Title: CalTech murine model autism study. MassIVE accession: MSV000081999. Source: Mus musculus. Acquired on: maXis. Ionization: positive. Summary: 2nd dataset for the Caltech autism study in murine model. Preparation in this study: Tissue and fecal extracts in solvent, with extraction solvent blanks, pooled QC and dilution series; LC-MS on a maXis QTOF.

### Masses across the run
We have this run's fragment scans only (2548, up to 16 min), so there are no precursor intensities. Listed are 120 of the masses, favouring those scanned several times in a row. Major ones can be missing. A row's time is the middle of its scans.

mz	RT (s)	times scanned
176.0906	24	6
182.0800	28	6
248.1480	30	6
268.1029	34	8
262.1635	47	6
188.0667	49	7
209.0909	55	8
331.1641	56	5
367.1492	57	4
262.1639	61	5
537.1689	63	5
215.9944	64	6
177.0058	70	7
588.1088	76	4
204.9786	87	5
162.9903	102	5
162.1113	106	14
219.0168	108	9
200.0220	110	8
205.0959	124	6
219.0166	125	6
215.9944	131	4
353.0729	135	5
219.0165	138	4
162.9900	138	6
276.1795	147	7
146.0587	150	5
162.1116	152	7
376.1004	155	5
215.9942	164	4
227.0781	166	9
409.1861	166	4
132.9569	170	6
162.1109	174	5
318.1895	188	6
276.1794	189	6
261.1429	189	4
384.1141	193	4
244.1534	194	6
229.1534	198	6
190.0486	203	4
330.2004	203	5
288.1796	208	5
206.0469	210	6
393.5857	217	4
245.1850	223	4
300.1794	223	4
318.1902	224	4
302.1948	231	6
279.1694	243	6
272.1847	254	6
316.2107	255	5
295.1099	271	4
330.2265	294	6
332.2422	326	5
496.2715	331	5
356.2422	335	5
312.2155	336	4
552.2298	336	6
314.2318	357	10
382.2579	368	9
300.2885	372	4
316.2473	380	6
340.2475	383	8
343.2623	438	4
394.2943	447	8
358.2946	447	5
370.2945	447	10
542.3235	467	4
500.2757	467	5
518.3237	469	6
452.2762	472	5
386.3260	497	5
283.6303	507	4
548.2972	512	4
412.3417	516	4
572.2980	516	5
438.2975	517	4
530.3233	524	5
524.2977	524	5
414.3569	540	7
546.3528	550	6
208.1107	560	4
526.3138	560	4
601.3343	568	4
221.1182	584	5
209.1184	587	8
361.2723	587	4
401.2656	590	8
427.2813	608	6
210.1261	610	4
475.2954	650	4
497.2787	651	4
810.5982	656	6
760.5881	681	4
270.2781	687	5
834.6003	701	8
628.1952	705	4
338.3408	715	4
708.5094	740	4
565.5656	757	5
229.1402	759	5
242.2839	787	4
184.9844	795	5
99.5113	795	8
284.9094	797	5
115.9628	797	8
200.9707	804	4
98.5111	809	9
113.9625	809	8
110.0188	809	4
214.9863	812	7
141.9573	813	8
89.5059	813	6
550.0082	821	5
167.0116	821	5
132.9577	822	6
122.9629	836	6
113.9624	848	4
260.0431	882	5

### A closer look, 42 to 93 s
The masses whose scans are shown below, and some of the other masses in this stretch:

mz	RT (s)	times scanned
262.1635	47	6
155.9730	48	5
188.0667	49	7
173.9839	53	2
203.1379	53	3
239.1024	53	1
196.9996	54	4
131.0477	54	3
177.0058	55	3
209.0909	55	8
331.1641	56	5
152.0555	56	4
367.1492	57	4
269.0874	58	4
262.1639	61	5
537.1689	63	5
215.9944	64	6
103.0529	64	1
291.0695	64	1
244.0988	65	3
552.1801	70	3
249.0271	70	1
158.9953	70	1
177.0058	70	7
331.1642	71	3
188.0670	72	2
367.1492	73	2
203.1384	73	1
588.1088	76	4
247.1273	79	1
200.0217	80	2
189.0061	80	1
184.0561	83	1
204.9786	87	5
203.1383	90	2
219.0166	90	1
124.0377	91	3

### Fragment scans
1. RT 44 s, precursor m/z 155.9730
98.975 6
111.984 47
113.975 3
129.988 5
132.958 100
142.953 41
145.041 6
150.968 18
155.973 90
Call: Reads as inorganic or metal-containing ion. Confidence 0.80.

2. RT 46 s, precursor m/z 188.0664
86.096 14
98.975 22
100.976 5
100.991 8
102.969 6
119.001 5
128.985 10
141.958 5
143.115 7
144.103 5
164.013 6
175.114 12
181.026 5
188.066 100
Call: Ion formula probably C9H11NNaO2+. This ion alone may not settle the call.

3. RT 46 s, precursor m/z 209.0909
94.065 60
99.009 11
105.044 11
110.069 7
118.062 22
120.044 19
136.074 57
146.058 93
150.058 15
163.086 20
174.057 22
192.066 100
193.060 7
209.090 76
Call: Best structure, with high confidence: Kynurenine, Nc1ccccc1C(=O)CC(N)C(=O)O (C10H12N2O3, [M+H]+). Confidence 0.96. Likely class: Organooxygen compounds.
Possible structures for C10H12N2O3 [M+H]+ (probability):
  Kynurenine, Nc1ccccc1C(=O)CC(N)C(=O)O (96%)
  not listed (4%)
Assigned peaks:
  94.065 C6H8N+ (*c1ccccc1N)
  105.044 C6H5N2+
  120.044 C7H6NO+ (*C(=O)c1ccccc1N)
  136.074 C8H10NO+ (*CC(=O)c1ccccc1N)
  146.058 C9H8NO+ loss of CH5NO2
  163.086 C9H11N2O+ loss of CH2O2
  193.060 C9H9N2O3+ loss of CH4
  209.090 precursor

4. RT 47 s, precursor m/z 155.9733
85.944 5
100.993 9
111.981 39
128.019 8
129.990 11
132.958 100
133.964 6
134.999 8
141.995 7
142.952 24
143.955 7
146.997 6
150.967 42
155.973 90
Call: Reads as inorganic or metal-containing ion. Confidence 0.80.

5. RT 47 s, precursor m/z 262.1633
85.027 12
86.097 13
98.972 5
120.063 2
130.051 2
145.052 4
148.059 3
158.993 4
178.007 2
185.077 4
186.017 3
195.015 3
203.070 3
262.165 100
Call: Ion formula probably C12H24NO5+. A better scan would help confirm this.

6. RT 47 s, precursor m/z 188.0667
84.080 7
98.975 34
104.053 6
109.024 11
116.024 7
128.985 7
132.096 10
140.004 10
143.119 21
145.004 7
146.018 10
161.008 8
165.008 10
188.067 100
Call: Ion formula probably C9H11NNaO2+. This ion alone may not settle the call.

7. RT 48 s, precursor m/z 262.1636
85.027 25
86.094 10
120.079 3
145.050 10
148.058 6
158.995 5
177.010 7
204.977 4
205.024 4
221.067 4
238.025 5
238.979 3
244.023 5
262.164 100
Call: Ion formula probably C12H24NO5+. A better scan would help confirm this.

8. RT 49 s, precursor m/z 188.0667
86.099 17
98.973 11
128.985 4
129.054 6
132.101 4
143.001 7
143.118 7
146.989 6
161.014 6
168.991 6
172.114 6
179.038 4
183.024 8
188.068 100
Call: The ion is C9H11NNaO2+. This ion alone may not settle the call.

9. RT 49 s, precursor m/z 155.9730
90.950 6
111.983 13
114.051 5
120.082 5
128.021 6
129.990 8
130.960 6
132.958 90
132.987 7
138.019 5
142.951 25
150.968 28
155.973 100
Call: Reads as inorganic or metal-containing ion. Confidence 0.80.

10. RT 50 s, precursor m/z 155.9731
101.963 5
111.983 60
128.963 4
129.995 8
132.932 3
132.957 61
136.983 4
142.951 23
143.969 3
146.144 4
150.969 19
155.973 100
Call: Reads as inorganic or metal-containing ion. Confidence 0.80.

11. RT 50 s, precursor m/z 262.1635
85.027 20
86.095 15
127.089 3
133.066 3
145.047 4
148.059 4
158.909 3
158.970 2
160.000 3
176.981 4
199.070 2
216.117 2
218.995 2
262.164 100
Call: Ion formula probably C12H24NO5+. A better scan would help confirm this. Confidence 0.82.
Assigned peaks:
  85.027 C4H5O2+
  86.095 C5H12N+
  145.047 C6H9O4+
  148.059 C5H10NO4+
  262.164 precursor

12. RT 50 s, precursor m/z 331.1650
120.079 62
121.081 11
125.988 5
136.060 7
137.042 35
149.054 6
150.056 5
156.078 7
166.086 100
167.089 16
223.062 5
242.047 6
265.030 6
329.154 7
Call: Tentatively Phenylalanine, NC(Cc1ccccc1)C(=O)O (C9H11NO2, [2M+H]+). This ion alone may not settle the call. Confidence 0.68.
Assigned peaks:
  120.079 C8H10N+
  136.060 C4H10NO4+
  149.054 C4H9N2O4+
  156.078 C11H10N+
  166.086 C9H12NO2+

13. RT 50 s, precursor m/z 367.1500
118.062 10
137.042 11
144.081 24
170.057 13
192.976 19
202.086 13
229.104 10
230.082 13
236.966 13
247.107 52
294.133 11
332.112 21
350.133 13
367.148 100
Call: Likely formula C17H22N2O7 ([M+H]+, ion C17H23N2O7+). A better scan would help confirm this. Confidence 0.71.
Possible structures for C17H22N2O7 [M+H]+ (probability):
  Tryptophan 2-C-mannoside, NC(Cc1c(C2OC(CO)C(O)C(O)C2O)[nH]c2ccccc12)C(=O)O (10%)
  not listed (90%)
Assigned peaks:
  137.042 C4H9O5+
  202.086 C12H12NO2+
  229.104 C11H17O5+
  247.107 C13H15N2O3+
  294.133 C15H20NO5+ loss of C2H3NO2
  332.112 C17H18NO6+ loss of H2O + NH3
  367.148 precursor

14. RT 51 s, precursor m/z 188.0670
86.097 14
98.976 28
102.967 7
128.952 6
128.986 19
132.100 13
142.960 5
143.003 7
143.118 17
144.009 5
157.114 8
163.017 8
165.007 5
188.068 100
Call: The ion is C9H11NNaO2+. This ion alone may not settle the call.

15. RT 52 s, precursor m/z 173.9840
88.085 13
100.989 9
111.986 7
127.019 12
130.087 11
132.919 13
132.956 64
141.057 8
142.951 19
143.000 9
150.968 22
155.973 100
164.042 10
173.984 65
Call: Reads as inorganic or metal-containing ion. Confidence 0.80.

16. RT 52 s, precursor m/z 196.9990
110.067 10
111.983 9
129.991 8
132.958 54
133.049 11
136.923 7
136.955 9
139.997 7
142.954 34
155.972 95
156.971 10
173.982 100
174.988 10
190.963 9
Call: Reads as inorganic or metal-containing ion. Confidence 0.80.

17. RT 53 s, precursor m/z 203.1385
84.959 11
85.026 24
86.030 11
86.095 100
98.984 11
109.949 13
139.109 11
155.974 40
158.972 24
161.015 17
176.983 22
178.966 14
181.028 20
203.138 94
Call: The ion is C9H19N2O3+. A better scan would help confirm this.

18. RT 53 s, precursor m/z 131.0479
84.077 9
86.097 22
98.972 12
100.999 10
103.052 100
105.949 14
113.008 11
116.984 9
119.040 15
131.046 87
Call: Precursor loses CO to 103.052.

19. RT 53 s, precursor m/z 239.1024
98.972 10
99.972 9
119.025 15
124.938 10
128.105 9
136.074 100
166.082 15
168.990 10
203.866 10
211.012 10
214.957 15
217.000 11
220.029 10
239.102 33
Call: Ion formula probably C11H15N2O4+. Confidence 0.55.
Assigned peaks:
  136.074 C8H10NO+
  239.102 precursor

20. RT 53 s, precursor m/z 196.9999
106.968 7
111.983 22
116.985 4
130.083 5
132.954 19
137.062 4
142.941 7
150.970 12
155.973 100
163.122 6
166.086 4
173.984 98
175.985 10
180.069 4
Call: Reads as inorganic or metal-containing ion. Confidence 0.80.

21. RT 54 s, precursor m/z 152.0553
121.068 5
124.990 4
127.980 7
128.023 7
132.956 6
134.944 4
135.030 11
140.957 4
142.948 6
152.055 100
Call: Ion formula probably C5H6N5O+. A better scan would help confirm this.

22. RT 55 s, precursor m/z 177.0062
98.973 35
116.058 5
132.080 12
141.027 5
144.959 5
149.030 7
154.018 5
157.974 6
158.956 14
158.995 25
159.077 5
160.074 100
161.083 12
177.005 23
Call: Precursor loses H2O to 158.995.

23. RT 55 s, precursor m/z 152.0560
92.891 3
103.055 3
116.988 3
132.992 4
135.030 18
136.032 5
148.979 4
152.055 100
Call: Ion formula probably C5H6N5O+.

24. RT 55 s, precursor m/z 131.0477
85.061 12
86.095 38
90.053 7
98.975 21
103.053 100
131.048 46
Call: Precursor loses CO to 103.053.

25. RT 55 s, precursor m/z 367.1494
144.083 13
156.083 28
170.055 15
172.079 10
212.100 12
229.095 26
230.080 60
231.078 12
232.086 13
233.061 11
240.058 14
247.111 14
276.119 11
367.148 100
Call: Ion formula probably C17H23N2O7+. A better scan would help confirm this.

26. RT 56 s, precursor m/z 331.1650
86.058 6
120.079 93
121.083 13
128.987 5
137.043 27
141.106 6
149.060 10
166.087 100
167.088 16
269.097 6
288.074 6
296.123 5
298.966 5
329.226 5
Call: Ion formula probably C18H23N2O4+. This ion alone may not settle the call.

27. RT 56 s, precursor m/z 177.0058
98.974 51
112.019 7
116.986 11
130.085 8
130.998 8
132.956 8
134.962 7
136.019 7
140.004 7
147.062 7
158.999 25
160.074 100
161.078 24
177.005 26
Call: Reads as inorganic or metal-containing ion. A better scan would help confirm this. Confidence 0.78.

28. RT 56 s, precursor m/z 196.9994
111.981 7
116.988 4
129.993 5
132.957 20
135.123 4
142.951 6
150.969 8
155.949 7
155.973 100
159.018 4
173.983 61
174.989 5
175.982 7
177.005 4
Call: Reads as inorganic or metal-containing ion. Confidence 0.80.

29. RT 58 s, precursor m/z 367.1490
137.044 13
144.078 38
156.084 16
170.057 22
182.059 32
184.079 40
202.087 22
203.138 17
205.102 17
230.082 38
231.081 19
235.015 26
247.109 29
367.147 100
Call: Ion formula probably C17H23N2O7+. A better scan would help confirm this.

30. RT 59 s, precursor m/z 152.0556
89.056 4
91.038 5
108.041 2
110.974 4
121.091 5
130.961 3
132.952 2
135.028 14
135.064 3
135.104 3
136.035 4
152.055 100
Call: The ion is C5H6N5O+. A better scan would help confirm this.

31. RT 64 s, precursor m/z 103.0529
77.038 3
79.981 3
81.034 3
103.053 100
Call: Ion formula probably C8H7+. Possibly formed in the source.

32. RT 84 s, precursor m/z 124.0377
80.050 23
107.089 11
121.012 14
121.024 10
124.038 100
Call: The ion is C6H6NO2+. A better scan would help confirm this.

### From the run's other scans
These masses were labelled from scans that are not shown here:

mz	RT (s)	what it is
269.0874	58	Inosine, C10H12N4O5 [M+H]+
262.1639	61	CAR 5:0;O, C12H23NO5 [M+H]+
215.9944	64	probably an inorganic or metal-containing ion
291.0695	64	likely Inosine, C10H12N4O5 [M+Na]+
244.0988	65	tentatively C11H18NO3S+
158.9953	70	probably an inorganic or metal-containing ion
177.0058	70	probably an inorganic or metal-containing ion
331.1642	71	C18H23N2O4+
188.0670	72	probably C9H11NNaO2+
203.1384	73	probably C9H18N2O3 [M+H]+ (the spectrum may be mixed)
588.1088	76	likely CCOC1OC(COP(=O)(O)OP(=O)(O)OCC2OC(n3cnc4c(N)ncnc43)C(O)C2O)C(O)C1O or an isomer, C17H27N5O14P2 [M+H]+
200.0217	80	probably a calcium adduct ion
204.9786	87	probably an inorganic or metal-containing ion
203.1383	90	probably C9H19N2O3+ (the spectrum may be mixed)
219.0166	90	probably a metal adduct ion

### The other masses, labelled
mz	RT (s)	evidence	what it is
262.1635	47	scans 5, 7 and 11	tentatively C12H24NO5+
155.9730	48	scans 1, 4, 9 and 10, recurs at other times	probably an inorganic or metal-containing ion (perhaps background, or a peak's tail)
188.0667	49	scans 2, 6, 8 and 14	tentatively C9H11NNaO2+
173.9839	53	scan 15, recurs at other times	probably an inorganic or metal-containing ion (perhaps background, or a peak's tail)
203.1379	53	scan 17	probably C9H19N2O3+
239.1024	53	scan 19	tentatively C11H15N2O4+
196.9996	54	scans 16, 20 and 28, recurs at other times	probably an inorganic or metal-containing ion (perhaps background, or a peak's tail)
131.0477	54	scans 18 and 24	no label
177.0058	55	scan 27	probably an inorganic or metal-containing ion
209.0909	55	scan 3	Kynurenine, C10H12N2O3 [M+H]+
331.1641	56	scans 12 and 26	tentatively Phenylalanine, C9H11NO2 [2M+H]+
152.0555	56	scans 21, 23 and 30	tentatively C5H6N5O+
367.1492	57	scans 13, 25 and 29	probably C17H22N2O7 [M+H]+
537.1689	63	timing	probably [2M+H]+ of the molecule that gives 291.0695 (likely Inosine)
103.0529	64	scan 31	tentatively C8H7+
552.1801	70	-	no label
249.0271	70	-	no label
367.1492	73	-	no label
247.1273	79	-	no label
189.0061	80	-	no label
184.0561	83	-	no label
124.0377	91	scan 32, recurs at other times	probably C6H6NO2+ (perhaps background, or a peak's tail)

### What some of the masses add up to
- At 64 s, 2 masses probably come from one molecule, likely Inosine (C10H12N4O5): 291.0695 [M+Na]+ and 537.1689 [2M+H]+.